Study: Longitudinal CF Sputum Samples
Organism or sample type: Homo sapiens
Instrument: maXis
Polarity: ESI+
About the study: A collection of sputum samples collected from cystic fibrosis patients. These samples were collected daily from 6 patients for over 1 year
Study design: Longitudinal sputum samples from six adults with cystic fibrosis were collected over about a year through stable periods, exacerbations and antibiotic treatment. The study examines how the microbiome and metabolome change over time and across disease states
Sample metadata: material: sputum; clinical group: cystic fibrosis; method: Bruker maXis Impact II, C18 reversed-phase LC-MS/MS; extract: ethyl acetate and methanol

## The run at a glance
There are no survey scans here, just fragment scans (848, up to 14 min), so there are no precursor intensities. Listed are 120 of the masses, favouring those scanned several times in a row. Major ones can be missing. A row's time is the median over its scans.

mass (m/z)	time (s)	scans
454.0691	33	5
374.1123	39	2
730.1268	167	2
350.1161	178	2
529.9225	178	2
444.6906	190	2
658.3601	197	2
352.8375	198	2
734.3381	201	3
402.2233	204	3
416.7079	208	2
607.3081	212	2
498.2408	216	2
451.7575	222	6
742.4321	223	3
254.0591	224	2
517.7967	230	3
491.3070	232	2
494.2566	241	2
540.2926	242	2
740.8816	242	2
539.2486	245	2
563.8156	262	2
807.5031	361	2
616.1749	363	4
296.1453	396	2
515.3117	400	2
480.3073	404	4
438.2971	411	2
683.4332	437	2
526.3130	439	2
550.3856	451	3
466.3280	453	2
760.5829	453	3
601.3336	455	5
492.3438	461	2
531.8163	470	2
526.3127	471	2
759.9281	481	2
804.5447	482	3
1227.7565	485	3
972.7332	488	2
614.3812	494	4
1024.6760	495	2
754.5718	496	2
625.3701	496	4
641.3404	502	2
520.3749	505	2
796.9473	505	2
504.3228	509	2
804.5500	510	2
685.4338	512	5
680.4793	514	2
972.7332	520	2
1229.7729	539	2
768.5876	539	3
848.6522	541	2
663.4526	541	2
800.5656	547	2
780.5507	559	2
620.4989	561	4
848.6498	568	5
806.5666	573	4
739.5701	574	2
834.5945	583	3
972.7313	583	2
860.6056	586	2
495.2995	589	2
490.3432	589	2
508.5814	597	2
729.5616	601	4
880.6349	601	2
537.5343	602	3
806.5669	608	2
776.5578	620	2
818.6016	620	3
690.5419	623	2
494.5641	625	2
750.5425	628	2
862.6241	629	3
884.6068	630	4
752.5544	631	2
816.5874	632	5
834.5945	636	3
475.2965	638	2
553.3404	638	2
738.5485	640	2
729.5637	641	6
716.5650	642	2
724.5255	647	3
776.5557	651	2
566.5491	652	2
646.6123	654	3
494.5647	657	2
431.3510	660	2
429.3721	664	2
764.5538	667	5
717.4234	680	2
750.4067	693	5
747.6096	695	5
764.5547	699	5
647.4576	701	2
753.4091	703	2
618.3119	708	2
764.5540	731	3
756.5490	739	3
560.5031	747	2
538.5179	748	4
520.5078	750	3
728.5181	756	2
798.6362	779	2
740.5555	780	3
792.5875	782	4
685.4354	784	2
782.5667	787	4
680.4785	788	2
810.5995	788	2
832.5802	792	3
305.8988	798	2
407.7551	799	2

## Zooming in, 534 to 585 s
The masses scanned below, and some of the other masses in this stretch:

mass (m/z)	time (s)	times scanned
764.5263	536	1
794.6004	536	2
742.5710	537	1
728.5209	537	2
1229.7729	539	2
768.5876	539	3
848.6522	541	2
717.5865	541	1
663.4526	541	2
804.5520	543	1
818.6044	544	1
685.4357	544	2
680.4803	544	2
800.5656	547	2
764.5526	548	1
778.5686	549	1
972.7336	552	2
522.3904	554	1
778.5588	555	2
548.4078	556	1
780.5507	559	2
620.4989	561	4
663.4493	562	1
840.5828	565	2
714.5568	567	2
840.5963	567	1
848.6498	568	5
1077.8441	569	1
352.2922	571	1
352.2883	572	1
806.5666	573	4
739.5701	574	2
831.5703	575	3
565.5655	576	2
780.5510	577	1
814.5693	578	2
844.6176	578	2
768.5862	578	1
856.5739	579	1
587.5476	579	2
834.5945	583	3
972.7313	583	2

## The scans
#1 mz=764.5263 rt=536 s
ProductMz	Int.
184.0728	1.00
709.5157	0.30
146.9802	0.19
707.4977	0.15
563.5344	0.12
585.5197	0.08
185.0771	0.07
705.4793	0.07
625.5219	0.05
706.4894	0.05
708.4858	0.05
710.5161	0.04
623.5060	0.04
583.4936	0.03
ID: Tentative composition C43H75NO8P+. Confidence 0.58.
Annotated peaks: 709.5157: C41H74O7P+ (C2HNO lost); 707.4977: C41H72O7P+ (C2H3NO lost); 705.4793: C41H70O7P+ (C2H5NO lost); 625.5219: C41H69O4+

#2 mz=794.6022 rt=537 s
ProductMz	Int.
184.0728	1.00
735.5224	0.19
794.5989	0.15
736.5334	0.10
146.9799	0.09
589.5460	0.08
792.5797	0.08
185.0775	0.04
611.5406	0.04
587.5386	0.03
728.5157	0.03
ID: Tentative composition C46H85NO7P+. This ion alone may not settle the call. Confidence 0.66.
Annotated peaks: 794.5989: C46H85NO7P+ (precursor); 611.5406: C41H71O3+

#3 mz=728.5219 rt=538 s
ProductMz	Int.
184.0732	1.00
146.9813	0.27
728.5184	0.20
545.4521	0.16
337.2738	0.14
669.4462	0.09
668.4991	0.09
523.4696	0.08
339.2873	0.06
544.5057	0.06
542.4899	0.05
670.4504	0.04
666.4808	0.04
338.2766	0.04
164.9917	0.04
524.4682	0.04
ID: Likely formula C40H74NO8P ([M+H]+, ion C40H75NO8P+). Confidence 0.89. Likely class: Glycerophospholipids.
Annotated peaks: 728.5184: C40H75NO8P+ (precursor); 669.4462: C37H66O8P+ (C3H9N lost); 668.4991: C38H71NO6P+ (C2H4O2 lost); 545.4521: C35H61O4+; 544.5057: C36H66NO2+; 542.4899: C36H64NO2+; 523.4696: C33H63O4+; 339.2873: C21H39O3+; 337.2738: C21H37O3+

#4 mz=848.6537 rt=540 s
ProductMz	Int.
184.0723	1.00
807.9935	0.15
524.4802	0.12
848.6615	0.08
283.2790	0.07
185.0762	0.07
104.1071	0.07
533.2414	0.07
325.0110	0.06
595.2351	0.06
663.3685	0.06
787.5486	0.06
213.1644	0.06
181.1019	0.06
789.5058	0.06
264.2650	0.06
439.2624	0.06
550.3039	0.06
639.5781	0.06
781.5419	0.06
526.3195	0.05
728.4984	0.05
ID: Lipid: PC O-42:6 (C50H90NO7P, [M+H]+).
Annotated peaks: 524.4802: C36H62NO+; 213.1644: C16H21+; 181.1019: C14H13+; 104.1071: C5H14NO+

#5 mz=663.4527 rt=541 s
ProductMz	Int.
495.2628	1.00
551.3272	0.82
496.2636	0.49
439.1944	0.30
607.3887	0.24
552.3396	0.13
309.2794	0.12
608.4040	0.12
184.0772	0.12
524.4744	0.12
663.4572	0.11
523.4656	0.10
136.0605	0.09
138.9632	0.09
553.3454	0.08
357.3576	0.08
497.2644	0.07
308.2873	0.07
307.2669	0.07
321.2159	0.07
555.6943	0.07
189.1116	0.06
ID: [M+H]+ of C42H63O4P; a weak lead is Tris(2,4-di-tert-butylphenyl)phosphate, CC(C)(C)c1ccc(OP(=O)(Oc2ccc(C(C)(C)C)cc2C(C)(C)C)Oc2ccc(C(C)(C)C)cc2C(C)(C)C)c(C(C)(C)C)c1 or something close to it. This scan alone may not settle the call. Confidence 0.54.
Chance of each structure for C42H63O4P [M+H]+: Tris(2,4-di-tert-butylphenyl)phosphate, CC(C)(C)c1ccc(OP(=O)(Oc2ccc(C(C)(C)C)cc2C(C)(C)C)Oc2ccc(C(C)(C)C)cc2C(C)(C)C)c(C(C)(C)C)c1 (46%); tris(2,6-ditert-butylphenyl) phosphate, CC(C)(C)c1cccc(C(C)(C)C)c1OP(=O)(Oc1c(C(C)(C)C)cccc1C(C)(C)C)Oc1c(C(C)(C)C)cccc1C(C)(C)C (6%); tris(2,5-ditert-butylphenyl) phosphate, CC(C)(C)c1ccc(C(C)(C)C)c(OP(=O)(Oc2cc(C(C)(C)C)ccc2C(C)(C)C)Oc2cc(C(C)(C)C)ccc2C(C)(C)C)c1 (4%); none of these (44%)
Annotated peaks: 663.4572: C42H64O4P+ (precursor); 607.3887: C38H56O4P+ (C4H8 lost); 553.3454: C34H50O4P+; 551.3272: C34H48O4P+; 495.2628: C30H40O4P+; 321.2159: C16H34O4P+

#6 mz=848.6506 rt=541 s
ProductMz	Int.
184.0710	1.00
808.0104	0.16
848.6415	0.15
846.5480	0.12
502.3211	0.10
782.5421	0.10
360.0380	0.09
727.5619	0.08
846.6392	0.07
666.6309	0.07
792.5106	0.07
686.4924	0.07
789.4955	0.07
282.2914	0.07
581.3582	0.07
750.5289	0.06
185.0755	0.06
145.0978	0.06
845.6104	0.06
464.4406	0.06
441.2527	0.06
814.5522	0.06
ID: Tentative composition C50H91NO7P+. Confidence 0.58.
Annotated peaks: 727.5619: C42H80O7P+; 581.3582: C32H54O7P+

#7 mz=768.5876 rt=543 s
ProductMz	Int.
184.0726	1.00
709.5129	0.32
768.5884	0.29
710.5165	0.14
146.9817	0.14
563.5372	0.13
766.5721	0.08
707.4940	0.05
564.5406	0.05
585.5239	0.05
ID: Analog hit: PC 36:1 | [M+Na]+ | delta -42.0106 | -C2H2O. (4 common, 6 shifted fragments) Ion C42H84NNaO7P+, neutral C42H84NO7P. The formula is firmer than the structure.
Annotated peaks: 768.5884: C42H84NNaO7P+ (precursor); 709.5129: C39H75NaO7P+ (C3H9N lost); 146.9817: C2H5NaO4P+

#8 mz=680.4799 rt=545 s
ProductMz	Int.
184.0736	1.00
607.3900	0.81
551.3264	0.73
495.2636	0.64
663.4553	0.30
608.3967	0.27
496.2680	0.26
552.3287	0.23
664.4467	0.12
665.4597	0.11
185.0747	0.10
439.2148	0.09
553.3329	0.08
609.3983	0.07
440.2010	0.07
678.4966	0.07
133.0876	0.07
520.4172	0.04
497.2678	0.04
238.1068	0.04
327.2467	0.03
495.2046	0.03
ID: Elutes with scan 5, and together they fit one molecule, C42H63O4P, as [M+H]+ there and [M+NH4]+ here. That would make the ion C42H67NO4P+.
Annotated peaks: 664.4467: C41H63NO4P+ (CH4 lost); 663.4553: C42H64O4P+ (NH3 lost); 607.3900: C38H56O4P+ (C4H11N lost); 551.3264: C34H48O4P+; 495.2636: C30H40O4P+; 440.2010: C25H31NO4P+

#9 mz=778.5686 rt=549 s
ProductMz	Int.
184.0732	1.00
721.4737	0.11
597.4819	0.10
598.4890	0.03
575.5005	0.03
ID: Tentative composition C45H81NO7P+. Confidence 0.76.

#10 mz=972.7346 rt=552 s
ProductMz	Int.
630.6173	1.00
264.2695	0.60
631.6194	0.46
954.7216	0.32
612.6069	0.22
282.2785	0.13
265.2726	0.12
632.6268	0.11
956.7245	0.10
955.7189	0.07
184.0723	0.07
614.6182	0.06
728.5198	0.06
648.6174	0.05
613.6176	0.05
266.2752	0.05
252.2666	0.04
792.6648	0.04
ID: Likely formula C54H101NO13 ([M+H]+, ion C54H102NO13+). Confidence 0.98. Likely class: Sphingolipids.
Annotated peaks: 954.7216: C54H100NO12+ (H2O lost); 728.5198: C36H74NO13+; 632.6268: C42H82NO2+; 630.6173: C42H80NO2+; 614.6182: C42H80NO+; 612.6069: C42H78NO+; 282.2785: C18H36NO+; 264.2695: C18H34N+; 252.2666: C17H34N+

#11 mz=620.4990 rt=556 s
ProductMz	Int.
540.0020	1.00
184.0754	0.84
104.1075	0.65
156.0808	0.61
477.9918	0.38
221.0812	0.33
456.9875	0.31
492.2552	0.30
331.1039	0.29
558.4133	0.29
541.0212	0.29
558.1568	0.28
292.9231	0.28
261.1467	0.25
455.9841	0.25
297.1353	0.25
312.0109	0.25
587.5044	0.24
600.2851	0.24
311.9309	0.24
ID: Tentative composition C34H71NO6P+. This scan alone may not settle the call.

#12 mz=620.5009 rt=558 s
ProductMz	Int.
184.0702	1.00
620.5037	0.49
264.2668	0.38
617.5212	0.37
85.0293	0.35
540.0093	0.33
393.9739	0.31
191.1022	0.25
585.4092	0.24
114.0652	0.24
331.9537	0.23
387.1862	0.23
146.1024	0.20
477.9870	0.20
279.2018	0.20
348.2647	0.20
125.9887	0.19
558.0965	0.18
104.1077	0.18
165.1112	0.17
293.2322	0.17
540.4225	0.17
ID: Tentative composition C34H71NO6P+. This scan alone may not settle the call. Some main peaks are unassigned, so the spectrum may be mixed.

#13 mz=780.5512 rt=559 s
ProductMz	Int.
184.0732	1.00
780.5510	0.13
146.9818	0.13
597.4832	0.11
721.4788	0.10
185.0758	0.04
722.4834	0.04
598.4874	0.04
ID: Tentative composition C42H80NNaO8P+. Confidence 0.62. Likely class: Glycerophospholipids.
Annotated peaks: 780.5510: C42H80NNaO8P+ (precursor); 721.4788: C39H71NaO8P+ (C3H9N lost); 146.9818: C2H5NaO4P+

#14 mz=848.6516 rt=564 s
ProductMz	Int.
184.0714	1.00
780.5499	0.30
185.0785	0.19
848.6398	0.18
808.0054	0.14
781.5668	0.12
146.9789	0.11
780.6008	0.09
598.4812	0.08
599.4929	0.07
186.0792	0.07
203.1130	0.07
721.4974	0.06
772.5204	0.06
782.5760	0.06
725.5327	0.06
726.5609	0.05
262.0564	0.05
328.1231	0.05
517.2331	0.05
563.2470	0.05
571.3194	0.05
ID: Tentative composition C50H91NO7P+. Confidence 0.58.
Annotated peaks: 782.5760: C48H81NO5P+; 780.6008: C49H83NO4P+

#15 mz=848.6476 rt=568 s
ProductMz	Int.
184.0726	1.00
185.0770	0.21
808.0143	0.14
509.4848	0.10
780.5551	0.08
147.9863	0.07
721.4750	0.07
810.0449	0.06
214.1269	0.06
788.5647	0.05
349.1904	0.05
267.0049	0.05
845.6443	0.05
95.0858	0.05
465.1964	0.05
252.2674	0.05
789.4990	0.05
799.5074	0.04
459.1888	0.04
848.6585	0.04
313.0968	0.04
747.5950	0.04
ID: Level 3: PC O-42:6 | C50H90NO7P | [M+H]+. Only the total of carbons and double bonds is known.
Annotated peaks: 848.6585: C50H91NO7P+ (precursor); 349.1904: C20H30O3P+; 313.0968: C18H18O3P+; 252.2674: C17H34N+; 95.0858: C7H11+

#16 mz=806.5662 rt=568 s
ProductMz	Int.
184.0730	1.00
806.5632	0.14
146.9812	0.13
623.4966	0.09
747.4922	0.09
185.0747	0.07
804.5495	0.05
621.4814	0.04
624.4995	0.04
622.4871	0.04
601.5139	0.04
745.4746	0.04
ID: Likely formula C46H80NO8P ([M+H]+, ion C46H81NO8P+). Confidence 0.92. Likely class: Glycerophospholipids.
Annotated peaks: 806.5632: C46H81NO8P+ (precursor); 747.4922: C43H72O8P+ (C3H9N lost)

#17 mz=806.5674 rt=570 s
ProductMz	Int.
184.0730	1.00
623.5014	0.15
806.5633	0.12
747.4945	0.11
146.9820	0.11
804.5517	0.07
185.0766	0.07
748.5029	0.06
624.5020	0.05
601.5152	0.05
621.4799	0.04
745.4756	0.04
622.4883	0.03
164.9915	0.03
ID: Likely formula C46H80NO8P ([M+H]+, ion C46H81NO8P+). Confidence 0.92. Likely class: Glycerophospholipids.
Annotated peaks: 806.5633: C46H81NO8P+ (precursor); 747.4945: C43H72O8P+ (C3H9N lost); 621.4799: C34H70O7P+; 601.5152: C39H69O4+

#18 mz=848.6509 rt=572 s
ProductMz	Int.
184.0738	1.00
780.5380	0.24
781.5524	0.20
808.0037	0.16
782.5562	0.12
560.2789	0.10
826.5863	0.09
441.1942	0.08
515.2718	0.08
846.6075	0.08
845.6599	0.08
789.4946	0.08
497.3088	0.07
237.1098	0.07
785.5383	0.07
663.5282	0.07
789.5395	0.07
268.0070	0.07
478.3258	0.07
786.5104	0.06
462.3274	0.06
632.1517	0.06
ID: [M+H]+ of PC O-42:6, C50H90NO7P (rule-based lipid annotation). Sum composition; the individual chains are not resolved.
Annotated peaks: 663.5282: C37H76O7P+; 478.3258: C24H49NO6P+; 237.1098: C13H17O4+

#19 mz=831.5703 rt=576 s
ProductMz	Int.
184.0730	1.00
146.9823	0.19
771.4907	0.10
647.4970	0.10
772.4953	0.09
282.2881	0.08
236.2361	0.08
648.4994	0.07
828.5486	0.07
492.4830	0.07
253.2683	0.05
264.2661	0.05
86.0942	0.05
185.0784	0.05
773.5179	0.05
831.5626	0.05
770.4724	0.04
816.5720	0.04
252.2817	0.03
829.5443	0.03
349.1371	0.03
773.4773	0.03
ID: Tentative composition C48H81NO8P+. The selected precursor is its M+1 isotope peak. Confidence 0.58.

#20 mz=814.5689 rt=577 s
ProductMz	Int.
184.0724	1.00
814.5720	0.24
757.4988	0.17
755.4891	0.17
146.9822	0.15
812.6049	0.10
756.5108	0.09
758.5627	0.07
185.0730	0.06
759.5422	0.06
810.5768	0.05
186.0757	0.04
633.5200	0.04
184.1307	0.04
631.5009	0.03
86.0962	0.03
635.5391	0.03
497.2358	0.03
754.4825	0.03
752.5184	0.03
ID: Tentative composition C46H82NNaO7P+. This ion alone may not settle the call. Confidence 0.64.
Annotated peaks: 814.5720: C46H82NNaO7P+ (precursor); 146.9822: C2H5NaO4P+

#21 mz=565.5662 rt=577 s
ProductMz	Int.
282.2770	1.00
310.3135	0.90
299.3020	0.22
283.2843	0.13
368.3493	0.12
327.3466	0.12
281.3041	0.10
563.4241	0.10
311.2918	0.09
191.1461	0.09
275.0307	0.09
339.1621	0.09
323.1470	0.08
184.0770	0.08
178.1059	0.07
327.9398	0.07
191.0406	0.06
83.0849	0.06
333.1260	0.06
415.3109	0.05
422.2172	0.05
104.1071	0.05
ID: [M+H]+ of C36H72N2O2; a weak lead is N-[2-(hexadecanoylamino)ethyl]octadecanamide, CCCCCCCCCCCCCCCCCC(=O)NCCNC(=O)CCCCCCCCCCCCCCC or something close to it. This scan alone may not settle the call. Confidence 0.69.
Annotated peaks: 368.3493: C23H46NO2+; 311.2918: C20H39O2+; 282.2770: C18H36NO+; 104.1071: C5H14NO+; 83.0849: C6H11+

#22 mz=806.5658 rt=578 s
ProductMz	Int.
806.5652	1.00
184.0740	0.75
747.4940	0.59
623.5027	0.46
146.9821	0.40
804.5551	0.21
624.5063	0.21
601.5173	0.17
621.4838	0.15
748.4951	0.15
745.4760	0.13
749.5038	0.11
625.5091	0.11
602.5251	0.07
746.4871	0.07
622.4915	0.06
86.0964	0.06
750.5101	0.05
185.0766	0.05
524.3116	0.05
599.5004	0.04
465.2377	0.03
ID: Tentative composition C44H82NNaO8P+. Confidence 0.74. Likely class: Glycerophospholipids.
Annotated peaks: 806.5652: C44H82NNaO8P+ (precursor); 749.5038: C41H75NaO8P+ (C3H7N lost); 747.4940: C41H73NaO8P+ (C3H9N lost); 146.9821: C2H5NaO4P+; 86.0964: C5H12N+

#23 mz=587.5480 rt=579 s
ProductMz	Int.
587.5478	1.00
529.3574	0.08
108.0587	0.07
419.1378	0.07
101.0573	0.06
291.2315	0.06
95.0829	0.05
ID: Comes out with scan 21, and the two masses fit one molecule, C36H72N2O2, as [M+H]+ there and [M+Na]+ here. That would make the ion C36H72N2NaO2+.

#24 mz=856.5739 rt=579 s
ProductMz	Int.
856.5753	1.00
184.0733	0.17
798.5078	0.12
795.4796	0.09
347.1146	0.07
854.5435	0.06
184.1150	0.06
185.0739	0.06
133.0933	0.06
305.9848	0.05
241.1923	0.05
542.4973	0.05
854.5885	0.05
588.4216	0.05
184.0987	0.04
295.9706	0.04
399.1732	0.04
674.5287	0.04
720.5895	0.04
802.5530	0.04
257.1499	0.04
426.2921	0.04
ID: Tentative composition C48H84NNaO8P+. This ion alone may not settle the call.

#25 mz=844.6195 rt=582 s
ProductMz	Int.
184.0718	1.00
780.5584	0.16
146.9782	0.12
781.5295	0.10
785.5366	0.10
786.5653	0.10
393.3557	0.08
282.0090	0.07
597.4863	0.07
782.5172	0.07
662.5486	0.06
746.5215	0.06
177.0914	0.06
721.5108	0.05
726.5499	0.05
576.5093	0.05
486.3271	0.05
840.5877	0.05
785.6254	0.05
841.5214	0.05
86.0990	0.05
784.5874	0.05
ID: A weak lead: PC 42:6, C50H88NO8P, [M+H-H2O]+. Confidence 0.58.
Annotated peaks: 746.5215: C47H73NO4P+; 721.5108: C42H74O7P+; 177.0914: C11H13O2+

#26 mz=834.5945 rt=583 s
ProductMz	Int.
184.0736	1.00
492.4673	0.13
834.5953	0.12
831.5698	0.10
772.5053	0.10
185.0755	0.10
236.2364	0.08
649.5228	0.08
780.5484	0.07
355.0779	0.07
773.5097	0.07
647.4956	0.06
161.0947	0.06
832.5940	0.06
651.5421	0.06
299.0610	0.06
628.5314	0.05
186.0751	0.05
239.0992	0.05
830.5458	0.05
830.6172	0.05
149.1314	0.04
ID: PC 40:6, C48H84NO8P, [M+H]+; phosphatidylcholine by its class-specific fragments. Only the total of carbons and double bonds is known.
Annotated peaks: 834.5953: C48H85NO8P+ (precursor); 780.5484: C44H79NO8P+ (C4H6 lost); 649.5228: C43H69O4+; 647.4956: C36H72O7P+; 628.5314: C40H70NO4+; 236.2364: C16H30N+; 161.0947: C11H13O+; 149.1314: C11H17+

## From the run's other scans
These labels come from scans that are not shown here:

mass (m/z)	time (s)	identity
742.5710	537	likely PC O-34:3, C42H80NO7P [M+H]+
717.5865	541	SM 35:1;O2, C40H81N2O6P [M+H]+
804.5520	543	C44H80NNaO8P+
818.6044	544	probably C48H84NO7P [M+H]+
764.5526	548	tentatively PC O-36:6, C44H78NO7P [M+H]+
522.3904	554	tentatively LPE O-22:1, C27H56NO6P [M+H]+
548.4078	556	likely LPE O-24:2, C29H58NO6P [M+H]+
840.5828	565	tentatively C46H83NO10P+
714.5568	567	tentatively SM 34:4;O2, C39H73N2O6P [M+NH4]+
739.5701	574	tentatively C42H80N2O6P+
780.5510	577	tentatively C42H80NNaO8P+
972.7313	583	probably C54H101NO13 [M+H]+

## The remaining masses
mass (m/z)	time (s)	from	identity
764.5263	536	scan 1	tentatively C43H75NO8P+
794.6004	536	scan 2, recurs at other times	tentatively C46H85NO7P+ (perhaps background, or a peak's tail)
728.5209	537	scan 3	probably C40H74NO8P [M+H]+
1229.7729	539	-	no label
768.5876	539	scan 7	probably C42H84NO7P [M+Na]+
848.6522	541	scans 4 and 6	PC O-42:6, C50H90NO7P [M+H]+
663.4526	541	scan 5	tentatively Tris(2,4-di-tert-butylphenyl)phosphate or an isomer, C42H63O4P [M+H]+, usually a lab contaminant
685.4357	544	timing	probably [M+Na]+ of the molecule that gives 663.4526 (tentatively Tris(2,4-di-tert-butylphenyl)phosphate or an isomer), usually a lab contaminant
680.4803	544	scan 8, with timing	probably [M+NH4]+ of the molecule that gives 663.4526 (tentatively Tris(2,4-di-tert-butylphenyl)phosphate or an isomer), usually a lab contaminant
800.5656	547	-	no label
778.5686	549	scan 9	tentatively C45H81NO7P+
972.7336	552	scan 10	probably C54H101NO13 [M+H]+
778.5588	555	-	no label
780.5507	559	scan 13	tentatively C42H80NNaO8P+
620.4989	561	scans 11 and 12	tentatively C34H71NO6P+
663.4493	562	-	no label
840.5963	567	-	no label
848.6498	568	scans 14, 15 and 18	PC O-42:6, C50H90NO7P [M+H]+
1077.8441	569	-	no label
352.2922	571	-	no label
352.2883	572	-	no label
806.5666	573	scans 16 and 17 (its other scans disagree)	probably C46H80NO8P [M+H]+
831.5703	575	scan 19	perhaps an isotope peak of C48H81NO8P+
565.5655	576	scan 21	tentatively N-[2-(hexadecanoylamino)ethyl]octadecanamide or an isomer, C36H72N2O2 [M+H]+, usually a lab contaminant
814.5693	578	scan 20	tentatively C46H82NNaO7P+
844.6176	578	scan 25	tentatively PC 42:6, C50H88NO8P [M+H-H2O]+
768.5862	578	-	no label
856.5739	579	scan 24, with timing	probably [M+Na]+ of the molecule that gives 834.5945 (PC 40:6)
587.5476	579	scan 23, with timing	probably [M+Na]+ of the molecule that gives 565.5655 (tentatively N-[2-(hexadecanoylamino)ethyl]octadecanamide or an isomer), usually a lab contaminant
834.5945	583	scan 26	PC 40:6, C48H84NO8P [M+H]+

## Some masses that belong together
- At 541 s, 3 masses probably come from one molecule, tentatively Tris(2,4-di-tert-butylphenyl)phosphate or an isomer (C42H63O4P), usually a lab contaminant: 663.4526 [M+H]+, 685.4357 [M+Na]+ and 680.4803 [M+NH4]+.
- At 576 s, 2 masses probably come from one molecule, tentatively N-[2-(hexadecanoylamino)ethyl]octadecanamide or an isomer (C36H72N2O2), usually a lab contaminant: 565.5655 [M+H]+ and 587.5476 [M+Na]+.
- At 583 s, 2 masses probably come from one molecule, PC 40:6 (C48H84NO8P): 834.5945 [M+H]+ and 856.5739 [M+Na]+.